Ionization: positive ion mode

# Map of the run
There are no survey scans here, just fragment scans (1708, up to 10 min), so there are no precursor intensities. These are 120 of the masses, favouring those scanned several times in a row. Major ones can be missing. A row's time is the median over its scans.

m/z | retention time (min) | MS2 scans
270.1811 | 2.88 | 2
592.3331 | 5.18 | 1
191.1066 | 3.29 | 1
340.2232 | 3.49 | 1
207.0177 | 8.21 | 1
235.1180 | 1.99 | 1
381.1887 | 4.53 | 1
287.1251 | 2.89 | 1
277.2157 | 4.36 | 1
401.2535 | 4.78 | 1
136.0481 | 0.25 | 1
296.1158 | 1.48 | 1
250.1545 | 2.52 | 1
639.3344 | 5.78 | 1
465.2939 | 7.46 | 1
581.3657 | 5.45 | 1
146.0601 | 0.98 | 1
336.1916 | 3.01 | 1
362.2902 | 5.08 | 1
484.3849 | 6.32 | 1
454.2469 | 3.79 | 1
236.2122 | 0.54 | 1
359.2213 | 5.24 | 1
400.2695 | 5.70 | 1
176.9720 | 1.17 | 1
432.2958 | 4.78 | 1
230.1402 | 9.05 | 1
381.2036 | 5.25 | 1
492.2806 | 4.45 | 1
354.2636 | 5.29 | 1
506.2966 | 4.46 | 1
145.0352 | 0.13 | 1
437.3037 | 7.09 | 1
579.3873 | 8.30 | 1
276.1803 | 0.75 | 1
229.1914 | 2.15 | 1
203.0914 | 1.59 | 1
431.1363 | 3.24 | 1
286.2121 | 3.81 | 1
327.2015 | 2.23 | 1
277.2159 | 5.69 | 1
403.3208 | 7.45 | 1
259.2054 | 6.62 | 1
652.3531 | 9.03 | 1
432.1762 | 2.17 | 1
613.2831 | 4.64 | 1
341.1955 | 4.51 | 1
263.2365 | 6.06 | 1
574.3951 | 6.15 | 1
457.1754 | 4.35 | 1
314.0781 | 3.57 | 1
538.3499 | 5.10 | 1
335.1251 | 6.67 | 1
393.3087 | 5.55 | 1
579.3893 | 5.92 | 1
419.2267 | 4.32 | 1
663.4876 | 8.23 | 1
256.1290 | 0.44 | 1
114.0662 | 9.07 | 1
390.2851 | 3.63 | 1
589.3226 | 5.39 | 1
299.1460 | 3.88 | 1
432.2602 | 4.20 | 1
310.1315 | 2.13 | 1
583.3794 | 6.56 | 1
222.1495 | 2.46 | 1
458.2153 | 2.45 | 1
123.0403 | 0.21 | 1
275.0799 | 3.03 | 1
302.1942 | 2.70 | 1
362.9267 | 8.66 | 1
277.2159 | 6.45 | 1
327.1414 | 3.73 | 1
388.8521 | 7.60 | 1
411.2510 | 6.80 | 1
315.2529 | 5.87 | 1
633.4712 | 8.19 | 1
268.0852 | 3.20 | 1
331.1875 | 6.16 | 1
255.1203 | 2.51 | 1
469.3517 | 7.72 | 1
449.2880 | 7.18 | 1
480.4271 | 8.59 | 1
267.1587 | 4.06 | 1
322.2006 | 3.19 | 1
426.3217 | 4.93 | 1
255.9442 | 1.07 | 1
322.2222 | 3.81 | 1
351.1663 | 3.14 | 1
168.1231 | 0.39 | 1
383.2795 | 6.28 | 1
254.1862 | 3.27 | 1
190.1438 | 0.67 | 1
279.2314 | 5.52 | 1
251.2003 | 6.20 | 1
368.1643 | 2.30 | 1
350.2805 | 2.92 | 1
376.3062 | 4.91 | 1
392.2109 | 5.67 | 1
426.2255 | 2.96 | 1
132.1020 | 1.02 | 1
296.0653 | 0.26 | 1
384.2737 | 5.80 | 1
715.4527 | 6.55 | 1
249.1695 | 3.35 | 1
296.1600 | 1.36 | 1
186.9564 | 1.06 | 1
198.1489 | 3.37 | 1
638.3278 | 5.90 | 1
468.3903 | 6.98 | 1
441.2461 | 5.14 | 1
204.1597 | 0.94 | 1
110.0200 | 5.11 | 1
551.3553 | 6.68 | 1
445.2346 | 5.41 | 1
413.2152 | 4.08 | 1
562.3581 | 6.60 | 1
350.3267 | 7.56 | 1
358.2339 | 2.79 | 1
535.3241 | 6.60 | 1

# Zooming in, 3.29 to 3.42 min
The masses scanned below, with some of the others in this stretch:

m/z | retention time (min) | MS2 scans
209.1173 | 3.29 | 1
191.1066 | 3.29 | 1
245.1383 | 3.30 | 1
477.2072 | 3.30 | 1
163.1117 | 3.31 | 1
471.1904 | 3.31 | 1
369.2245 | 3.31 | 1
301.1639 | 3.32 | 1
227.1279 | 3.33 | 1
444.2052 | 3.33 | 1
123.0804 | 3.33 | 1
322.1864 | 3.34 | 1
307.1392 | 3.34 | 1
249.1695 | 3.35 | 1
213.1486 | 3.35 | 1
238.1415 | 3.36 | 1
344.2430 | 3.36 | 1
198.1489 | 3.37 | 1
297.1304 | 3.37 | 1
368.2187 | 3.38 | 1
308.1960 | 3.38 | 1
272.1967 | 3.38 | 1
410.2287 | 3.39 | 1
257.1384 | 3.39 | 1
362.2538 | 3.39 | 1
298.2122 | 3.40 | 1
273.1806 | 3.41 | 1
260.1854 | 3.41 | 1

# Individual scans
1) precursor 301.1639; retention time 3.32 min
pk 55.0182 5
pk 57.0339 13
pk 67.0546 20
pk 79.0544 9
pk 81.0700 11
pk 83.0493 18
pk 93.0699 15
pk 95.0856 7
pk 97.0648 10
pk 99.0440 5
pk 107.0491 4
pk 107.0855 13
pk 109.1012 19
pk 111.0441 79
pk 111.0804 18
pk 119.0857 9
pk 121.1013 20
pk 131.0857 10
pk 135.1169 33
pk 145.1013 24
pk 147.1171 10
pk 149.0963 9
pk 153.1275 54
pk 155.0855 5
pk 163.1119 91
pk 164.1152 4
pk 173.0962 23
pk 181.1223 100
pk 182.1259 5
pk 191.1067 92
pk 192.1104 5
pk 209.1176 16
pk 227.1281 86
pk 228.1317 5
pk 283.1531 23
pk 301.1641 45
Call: Ion formula probably C15H25O6+. Confidence 0.88.
Annotated peaks: 55.0182: C3H3O+ | 57.0339: C3H5O+ | 67.0546: C5H7+ | 79.0544: C6H7+ | 81.0700: C6H9+ | 83.0493: C5H7O+ | 93.0699: C7H9+ | 95.0856: C7H11+ | 97.0648: C6H9O+ | 99.0440: C5H7O2+ | 107.0491: C7H7O+ (C8H18O5 lost) | 107.0855: C8H11+ (C7H14O6 lost) | 109.1012: C8H13+ (C7H12O6 lost) | 111.0441: C6H7O2+ (C9H18O4 lost) | 111.0804: C7H11O+ (C8H14O5 lost) | 119.0857: C9H11+ (C6H14O6 lost) | 121.1013: C9H13+ (C6H12O6 lost) | 131.0857: C10H11+ | 135.1169: C10H15+ (C5H10O6 lost) | 145.1013: C11H13+ | 147.1171: C11H15+ (C4H10O6 lost) | 149.0963: C10H13O+ (C5H12O5 lost) | 153.1275: C10H17O+ (C5H8O5 lost) | 155.0855: C12H11+ | 163.1119: C11H15O+ (C4H10O5 lost) | 173.0962: C12H13O+ | 181.1223: C11H17O2+ (C4H8O4 lost) | 191.1067: C12H15O2+ | 209.1176: C12H17O3+ (C3H8O3 lost) | 227.1281: C12H19O4+ (C3H6O2 lost) | 283.1531: C15H23O5+ (H2O lost) | 301.1641: C15H25O6+ (precursor)

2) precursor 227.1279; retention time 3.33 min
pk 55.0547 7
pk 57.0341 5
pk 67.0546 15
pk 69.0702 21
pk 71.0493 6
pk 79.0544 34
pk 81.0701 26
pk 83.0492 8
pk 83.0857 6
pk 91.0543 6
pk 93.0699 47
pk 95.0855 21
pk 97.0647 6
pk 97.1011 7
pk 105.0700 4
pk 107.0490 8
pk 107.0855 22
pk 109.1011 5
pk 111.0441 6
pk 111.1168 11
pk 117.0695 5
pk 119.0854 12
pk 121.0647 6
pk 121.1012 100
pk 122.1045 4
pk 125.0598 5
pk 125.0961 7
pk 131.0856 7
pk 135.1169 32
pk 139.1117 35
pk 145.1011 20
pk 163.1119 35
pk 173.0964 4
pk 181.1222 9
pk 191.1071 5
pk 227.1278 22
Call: Ion formula C12H19O4+; adduct and structure open. Confidence 1.00.
Annotated peaks: 55.0547: C4H7+ (C8H12O4 lost) | 57.0341: C3H5O+ (C9H14O3 lost) | 67.0546: C5H7+ (C7H12O4 lost) | 69.0702: C5H9+ (C7H10O4 lost) | 71.0493: C4H7O+ (C8H12O3 lost) | 79.0544: C6H7+ (C6H12O4 lost) | 81.0701: C6H9+ (C6H10O4 lost) | 83.0492: C5H7O+ (C7H12O3 lost) | 83.0857: C6H11+ (C6H8O4 lost) | 91.0543: C7H7+ (C5H12O4 lost) | 93.0699: C7H9+ (C5H10O4 lost) | 95.0855: C7H11+ (C5H8O4 lost) | 97.0647: C6H9O+ (C6H10O3 lost) | 97.1011: C7H13+ (C5H6O4 lost) | 105.0700: C8H9+ (C4H10O4 lost) | 107.0490: C7H7O+ (C5H12O3 lost) | 107.0855: C8H11+ (C4H8O4 lost) | 109.1011: C8H13+ (C4H6O4 lost) | 111.0441: C6H7O2+ (C6H12O2 lost) | 111.1168: C8H15+ (C4H4O4 lost) | 117.0695: C9H9+ | 119.0854: C9H11+ (C3H8O4 lost) | 121.0647: C8H9O+ (C4H10O3 lost) | 121.1012: C9H13+ (C3H6O4 lost) | 125.0598: C7H9O2+ (C5H10O2 lost) | 125.0961: C8H13O+ (C4H6O3 lost) | 131.0856: C10H11+ | 135.1169: C10H15+ (C2H4O4 lost) | 139.1117: C9H15O+ (C3H4O3 lost) | 145.1011: C11H13+ | 163.1119: C11H15O+ (CH2O2 + H2O lost) | 173.0964: C12H13O+ (3 H2O lost) | 181.1222: C11H17O2+ (CH2O2 lost) | 191.1071: C12H15O2+ (2 H2O lost) | 227.1278: C12H19O4+ (precursor)

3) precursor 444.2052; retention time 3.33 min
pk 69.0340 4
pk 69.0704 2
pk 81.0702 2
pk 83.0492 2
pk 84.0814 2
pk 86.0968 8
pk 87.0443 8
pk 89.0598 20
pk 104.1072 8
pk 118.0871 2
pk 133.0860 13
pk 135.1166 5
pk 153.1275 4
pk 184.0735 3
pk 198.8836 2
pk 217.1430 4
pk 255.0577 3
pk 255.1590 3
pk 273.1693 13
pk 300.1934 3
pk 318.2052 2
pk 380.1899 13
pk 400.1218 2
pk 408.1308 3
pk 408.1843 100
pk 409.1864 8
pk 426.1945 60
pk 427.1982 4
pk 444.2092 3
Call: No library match. Formula candidates: C21H34NO7S+, score 0.59. Assuming C21H34NO7S+: fragments: 426.1945 C21H32NO6S+, 408.1843 C21H30NO5S+, 380.1899 C20H30NO4S+, 273.1693 C14H25O5+, 135.1166 C10H15+, 133.0860 C6H13O3+, 104.1072 C5H14NO+, 89.0598 C4H9O2+, 87.0443 C4H7O2+, 86.0968 C5H12N+, 69.0340 C4H5O+. Neutral losses: H2O to 426.1945, 2 H2O to 408.1843, CH2O2 + H2O to 380.1899.

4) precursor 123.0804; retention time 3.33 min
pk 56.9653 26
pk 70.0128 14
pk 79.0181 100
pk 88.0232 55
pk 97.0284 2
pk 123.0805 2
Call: Ion C8H11O+, likely [M+H]+ of C8H10O; structure open. Confidence 0.97.
Annotated peaks: 79.0181: C5H3O+ (C3H8 lost) | 123.0805: C8H11O+ (precursor)

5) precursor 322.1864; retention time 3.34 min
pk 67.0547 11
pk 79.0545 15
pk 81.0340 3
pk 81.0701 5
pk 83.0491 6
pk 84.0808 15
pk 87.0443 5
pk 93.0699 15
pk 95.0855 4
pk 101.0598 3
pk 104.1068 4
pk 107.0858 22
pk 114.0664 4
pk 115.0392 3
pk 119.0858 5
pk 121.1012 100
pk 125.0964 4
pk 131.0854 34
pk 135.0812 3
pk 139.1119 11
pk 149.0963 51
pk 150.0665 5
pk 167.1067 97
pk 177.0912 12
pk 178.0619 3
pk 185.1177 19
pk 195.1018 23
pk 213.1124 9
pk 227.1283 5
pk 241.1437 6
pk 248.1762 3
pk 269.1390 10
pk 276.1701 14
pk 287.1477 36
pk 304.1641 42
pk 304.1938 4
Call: Ion C14H28NO7+, likely [M+NH4]+ of C14H24O7; structure open. Confidence 0.97.
Annotated peaks: 67.0547: C5H7+ | 79.0545: C6H7+ | 81.0701: C6H9+ | 83.0491: C5H7O+ | 87.0443: C4H7O2+ | 93.0699: C7H9+ | 107.0858: C8H11+ | 119.0858: C9H11+ | 121.1012: C9H13+ | 125.0964: C8H13O+ (C6H15NO6 lost) | 131.0854: C10H11+ | 139.1119: C9H15O+ (C5H13NO6 lost) | 149.0963: C10H13O+ | 167.1067: C10H15O2+ | 177.0912: C11H13O2+ | 185.1177: C10H17O3+ (C4H11NO4 lost) | 195.1018: C11H15O3+ | 213.1124: C11H17O4+ | 227.1283: C12H19O4+ | 241.1437: C13H21O4+ | 269.1390: C14H21O5+ (2 H2O + NH3 lost) | 287.1477: C14H23O6+ (H2O + NH3 lost)

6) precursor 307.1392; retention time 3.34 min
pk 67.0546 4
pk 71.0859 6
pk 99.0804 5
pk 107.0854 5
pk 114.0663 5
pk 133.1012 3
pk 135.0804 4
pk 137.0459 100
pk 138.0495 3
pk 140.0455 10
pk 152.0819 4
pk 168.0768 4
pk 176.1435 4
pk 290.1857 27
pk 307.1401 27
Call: Ion C14H19N4O4+, likely [M+H]+ of C14H18N4O4; structure open. Confidence 0.74.
Annotated peaks: 67.0546: C5H7+ | 71.0859: C5H11+ | 99.0804: C6H11O+ | 107.0854: C8H11+ | 114.0663: C4H8N3O+ (C10H11NO3 lost) | 137.0459: C5H5N4O+ (C9H14O3 lost) | 140.0455: C5H6N3O2+ (C9H13NO2 lost) | 168.0768: C7H10N3O2+ (C7H9NO2 lost) | 307.1401: C14H19N4O4+ (precursor)

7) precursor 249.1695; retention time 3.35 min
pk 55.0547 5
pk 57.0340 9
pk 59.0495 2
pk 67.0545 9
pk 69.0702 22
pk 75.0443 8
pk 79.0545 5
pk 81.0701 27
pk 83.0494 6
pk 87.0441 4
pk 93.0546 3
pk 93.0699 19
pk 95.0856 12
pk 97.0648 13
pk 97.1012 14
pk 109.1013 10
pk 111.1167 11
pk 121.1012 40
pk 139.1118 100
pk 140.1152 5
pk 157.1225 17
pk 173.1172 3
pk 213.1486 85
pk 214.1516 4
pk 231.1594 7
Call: Ion C12H25O5+, likely [M+H]+ of C12H24O5; structure open. Confidence 0.95. Likely class: Fatty Acyls.
Annotated peaks: 55.0547: C4H7+ (C8H18O5 lost) | 57.0340: C3H5O+ (C9H20O4 lost) | 67.0545: C5H7+ | 69.0702: C5H9+ (C7H16O5 lost) | 75.0443: C3H7O2+ (C9H18O3 lost) | 79.0545: C6H7+ | 81.0701: C6H9+ | 83.0494: C5H7O+ | 93.0699: C7H9+ | 95.0856: C7H11+ | 97.0648: C6H9O+ | 97.1012: C7H13+ (C5H12O5 lost) | 109.1013: C8H13+ | 111.1167: C8H15+ (C4H10O5 lost) | 121.1012: C9H13+ | 139.1118: C9H15O+ | 157.1225: C9H17O2+ (C3H8O3 lost) | 213.1486: C12H21O3+ (2 H2O lost) | 231.1594: C12H23O4+ (H2O lost)

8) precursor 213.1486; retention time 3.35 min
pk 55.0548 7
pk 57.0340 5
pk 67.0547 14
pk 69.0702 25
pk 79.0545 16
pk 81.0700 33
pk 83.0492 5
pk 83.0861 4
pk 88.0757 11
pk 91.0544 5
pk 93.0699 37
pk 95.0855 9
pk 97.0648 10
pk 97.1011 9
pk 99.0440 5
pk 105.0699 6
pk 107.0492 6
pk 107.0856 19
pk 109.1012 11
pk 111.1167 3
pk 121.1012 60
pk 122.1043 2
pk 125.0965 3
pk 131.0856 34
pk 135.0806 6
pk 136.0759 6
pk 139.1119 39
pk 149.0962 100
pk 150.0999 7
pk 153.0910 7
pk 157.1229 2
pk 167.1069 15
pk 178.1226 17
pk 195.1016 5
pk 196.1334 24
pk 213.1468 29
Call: Appears at about the same time as scan 7, and together they fit one molecule, C12H24O5, as [M+H]+ there and [M+H-2H2O]+ here. The ion is then C12H21O3+.
Annotated peaks: 55.0548: C4H7+ (C8H14O3 lost) | 57.0340: C3H5O+ (C9H16O2 lost) | 67.0547: C5H7+ (C7H14O3 lost) | 69.0702: C5H9+ (C7H12O3 lost) | 79.0545: C6H7+ (C6H14O3 lost) | 81.0700: C6H9+ (C6H12O3 lost) | 83.0492: C5H7O+ (C7H14O2 lost) | 91.0544: C7H7+ | 93.0699: C7H9+ (C5H12O3 lost) | 95.0855: C7H11+ (C5H10O3 lost) | 97.0648: C6H9O+ (C6H12O2 lost) | 97.1011: C7H13+ (C5H8O3 lost) | 99.0440: C5H7O2+ (C7H14O lost) | 105.0699: C8H9+ | 107.0492: C7H7O+ | 107.0856: C8H11+ (C4H10O3 lost) | 109.1012: C8H13+ (C4H8O3 lost) | 121.1012: C9H13+ (C3H8O3 lost) | 131.0856: C10H11+ | 135.0806: C9H11O+ | 139.1119: C9H15O+ (C3H6O2 lost) | 149.0962: C10H13O+ | 153.0910: C9H13O2+ (C3H8O lost) | 167.1069: C10H15O2+ (C2H6O lost) | 213.1468: C12H21O3+ (precursor)

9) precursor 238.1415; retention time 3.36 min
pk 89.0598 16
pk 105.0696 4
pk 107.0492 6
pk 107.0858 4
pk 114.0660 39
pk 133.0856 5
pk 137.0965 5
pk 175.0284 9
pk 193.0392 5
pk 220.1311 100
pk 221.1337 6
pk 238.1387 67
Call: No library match. No formula scored well. Neutral losses: H2O to 220.1311. Fragments with one fitting formula: 89.0598 C4H9O2+. Possible markers: 89.0598 (polyethylene glycol unit).

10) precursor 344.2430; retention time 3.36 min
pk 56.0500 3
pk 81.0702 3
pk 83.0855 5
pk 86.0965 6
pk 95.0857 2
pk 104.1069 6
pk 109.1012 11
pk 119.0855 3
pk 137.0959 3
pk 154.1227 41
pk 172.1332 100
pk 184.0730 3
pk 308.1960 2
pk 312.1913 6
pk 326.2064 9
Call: Ion formula probably C18H34NO5+. A better scan would help confirm this. Confidence 0.73.
Annotated peaks: 83.0855: C6H11+ | 86.0965: C5H12N+ | 104.1069: C5H14NO+ | 109.1012: C8H13+ | 154.1227: C9H16NO+ (C9H18O4 lost) | 172.1332: C9H18NO2+ (C9H16O3 lost)

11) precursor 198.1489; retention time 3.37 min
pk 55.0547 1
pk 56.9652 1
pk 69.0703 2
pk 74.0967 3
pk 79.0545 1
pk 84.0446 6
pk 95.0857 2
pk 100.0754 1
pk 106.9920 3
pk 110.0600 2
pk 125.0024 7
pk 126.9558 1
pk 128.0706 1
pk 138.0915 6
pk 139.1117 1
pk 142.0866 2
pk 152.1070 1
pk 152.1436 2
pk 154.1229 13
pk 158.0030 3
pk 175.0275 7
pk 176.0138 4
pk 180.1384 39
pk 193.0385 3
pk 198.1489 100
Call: Ion formula C11H20NO2+; adduct and structure open. Confidence 1.00.
Annotated peaks: 69.0703: C5H9+ (C6H11NO2 lost) | 74.0967: C4H12N+ (C7H8O2 lost) | 84.0446: C4H6NO+ (C7H14O lost) | 95.0857: C7H11+ (C4H9NO2 lost) | 110.0600: C6H8NO+ (C5H12O lost) | 138.0915: C8H12NO+ (C3H8O lost) | 142.0866: C7H12NO2+ (C4H8 lost) | 152.1436: C10H18N+ (CH2O2 lost) | 154.1229: C9H16NO+ (C2H4O lost) | 180.1384: C11H18NO+ (H2O lost) | 198.1489: C11H20NO2+ (precursor)

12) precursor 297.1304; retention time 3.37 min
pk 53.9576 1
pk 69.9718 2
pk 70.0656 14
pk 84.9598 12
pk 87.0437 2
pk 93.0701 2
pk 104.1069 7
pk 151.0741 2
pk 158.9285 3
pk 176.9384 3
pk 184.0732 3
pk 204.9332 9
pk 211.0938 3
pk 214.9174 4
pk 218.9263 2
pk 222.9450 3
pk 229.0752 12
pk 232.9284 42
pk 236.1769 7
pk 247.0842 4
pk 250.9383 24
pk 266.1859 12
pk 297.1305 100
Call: Likely inorganic or metal-containing ion. Confidence 0.80.

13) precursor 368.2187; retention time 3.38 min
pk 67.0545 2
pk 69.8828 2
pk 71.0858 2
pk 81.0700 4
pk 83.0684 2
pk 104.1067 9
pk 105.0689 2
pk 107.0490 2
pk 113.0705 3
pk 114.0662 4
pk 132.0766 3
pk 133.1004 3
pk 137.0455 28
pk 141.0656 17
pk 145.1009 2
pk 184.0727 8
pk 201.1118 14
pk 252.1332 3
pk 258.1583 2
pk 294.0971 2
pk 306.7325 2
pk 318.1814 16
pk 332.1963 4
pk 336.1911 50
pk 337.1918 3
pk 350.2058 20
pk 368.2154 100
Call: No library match. No formula scored well. Fragments with one fitting formula: 141.0656 C6H9N2O2+, 133.1004 C10H13+, 114.0662 C4H8N3O+, 113.0705 C5H9N2O+, 104.1067 C5H14NO+, 81.0700 C6H9+. Possible markers: 104.1067 (choline).

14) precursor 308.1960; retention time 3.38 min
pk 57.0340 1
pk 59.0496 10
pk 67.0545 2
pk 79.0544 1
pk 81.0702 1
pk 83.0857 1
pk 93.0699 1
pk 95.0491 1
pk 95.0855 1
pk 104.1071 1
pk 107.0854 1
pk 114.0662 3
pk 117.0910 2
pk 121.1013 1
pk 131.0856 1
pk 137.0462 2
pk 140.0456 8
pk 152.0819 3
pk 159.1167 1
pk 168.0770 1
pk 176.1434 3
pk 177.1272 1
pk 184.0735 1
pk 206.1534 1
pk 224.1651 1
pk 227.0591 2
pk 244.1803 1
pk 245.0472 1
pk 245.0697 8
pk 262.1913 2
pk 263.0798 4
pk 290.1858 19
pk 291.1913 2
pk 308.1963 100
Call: Ion C16H26N3O3+, likely [M+H]+ of C16H25N3O3; structure open. Confidence 0.79.
Annotated peaks: 57.0340: C3H5O+ | 59.0496: C3H7O+ | 67.0545: C5H7+ | 79.0544: C6H7+ | 81.0702: C6H9+ | 93.0699: C7H9+ | 95.0491: C6H7O+ | 104.1071: C5H14NO+ | 107.0854: C8H11+ | 114.0662: C4H8N3O+ (C12H18O2 lost) | 117.0910: C6H13O2+ (C10H13N3O lost) | 131.0856: C10H11+ (C6H15N3O3 lost) | 140.0456: C5H6N3O2+ (C11H20O lost) | 152.0819: C7H10N3O+ (C9H16O2 lost) | 159.1167: C12H15+ (C4H11N3O3 lost) | 168.0770: C7H10N3O2+ (C9H16O lost) | 176.1434: C12H18N+ (C4H8N2O3 lost) | 177.1272: C12H17O+ (C4H9N3O2 lost) | 224.1651: C13H22NO2+ (C3H4N2O lost) | 244.1803: C15H22N3+ (CH2O2 + H2O lost) | 262.1913: C15H24N3O+ (CH2O2 lost) | 290.1858: C16H24N3O2+ (H2O lost) | 308.1963: C16H26N3O3+ (precursor)

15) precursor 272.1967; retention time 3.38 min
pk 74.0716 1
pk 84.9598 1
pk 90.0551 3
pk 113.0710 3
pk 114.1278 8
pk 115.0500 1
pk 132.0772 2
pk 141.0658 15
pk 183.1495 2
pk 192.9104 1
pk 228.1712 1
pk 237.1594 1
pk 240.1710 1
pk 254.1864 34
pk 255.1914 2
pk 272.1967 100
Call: Ion formula probably C13H26N3O3+. Confidence 0.80.
Annotated peaks: 90.0551: C3H8NO2+ (C10H18N2O lost) | 113.0710: C5H9N2O+ (C8H17NO2 lost) | 114.1278: C7H16N+ (C6H10N2O3 lost) | 132.0772: C4H10N3O2+ (C9H16O lost) | 141.0658: C6H9N2O2+ (C7H17NO lost) | 183.1495: C10H19N2O+ (C3H7NO2 lost) | 237.1594: C13H21N2O2+ (H2O + NH3 lost) | 254.1864: C13H24N3O2+ (H2O lost) | 272.1967: C13H26N3O3+ (precursor)

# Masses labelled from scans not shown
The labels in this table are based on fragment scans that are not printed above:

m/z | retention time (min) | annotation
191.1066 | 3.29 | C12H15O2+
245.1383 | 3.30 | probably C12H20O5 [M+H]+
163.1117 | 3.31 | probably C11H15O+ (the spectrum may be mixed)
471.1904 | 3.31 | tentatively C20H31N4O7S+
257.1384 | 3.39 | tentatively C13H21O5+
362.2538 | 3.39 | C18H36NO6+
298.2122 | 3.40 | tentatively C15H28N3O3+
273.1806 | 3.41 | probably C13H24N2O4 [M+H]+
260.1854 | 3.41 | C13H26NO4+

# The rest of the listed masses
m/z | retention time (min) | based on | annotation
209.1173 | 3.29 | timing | probably [M+H-2H2O]+ of the molecule that gives 245.1383 (C12H20O5)
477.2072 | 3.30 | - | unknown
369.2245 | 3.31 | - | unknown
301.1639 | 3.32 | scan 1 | tentatively C15H25O6+
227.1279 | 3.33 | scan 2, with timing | probably [M+H-H2O]+ of the molecule that gives 245.1383 (C12H20O5)
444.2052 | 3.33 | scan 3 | unknown
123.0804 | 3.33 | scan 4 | probably C8H10O [M+H]+
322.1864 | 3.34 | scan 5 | probably C14H24O7 [M+NH4]+
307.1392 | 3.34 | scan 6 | probably C14H18N4O4 [M+H]+
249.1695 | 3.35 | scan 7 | probably C12H24O5 [M+H]+
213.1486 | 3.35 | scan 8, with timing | probably [M+H-2H2O]+ of the molecule that gives 249.1695 (C12H24O5)
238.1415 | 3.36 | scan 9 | unknown
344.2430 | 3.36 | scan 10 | tentatively C18H34NO5+
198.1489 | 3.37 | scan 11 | C11H20NO2+
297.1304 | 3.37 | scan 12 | probably an inorganic or metal-containing ion
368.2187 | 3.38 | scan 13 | unknown
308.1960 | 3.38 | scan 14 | probably C16H25N3O3 [M+H]+
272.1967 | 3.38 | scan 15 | tentatively C13H26N3O3+
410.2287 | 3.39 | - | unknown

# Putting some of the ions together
- At 3.30 min, 3 masses probably come from one molecule, C12H20O5: 245.1383 [M+H]+, 227.1279 [M+H-H2O]+ and 209.1173 [M+H-2H2O]+.
- At 3.35 min, 2 masses probably come from one molecule, C12H24O5: 249.1695 [M+H]+ and 213.1486 [M+H-2H2O]+.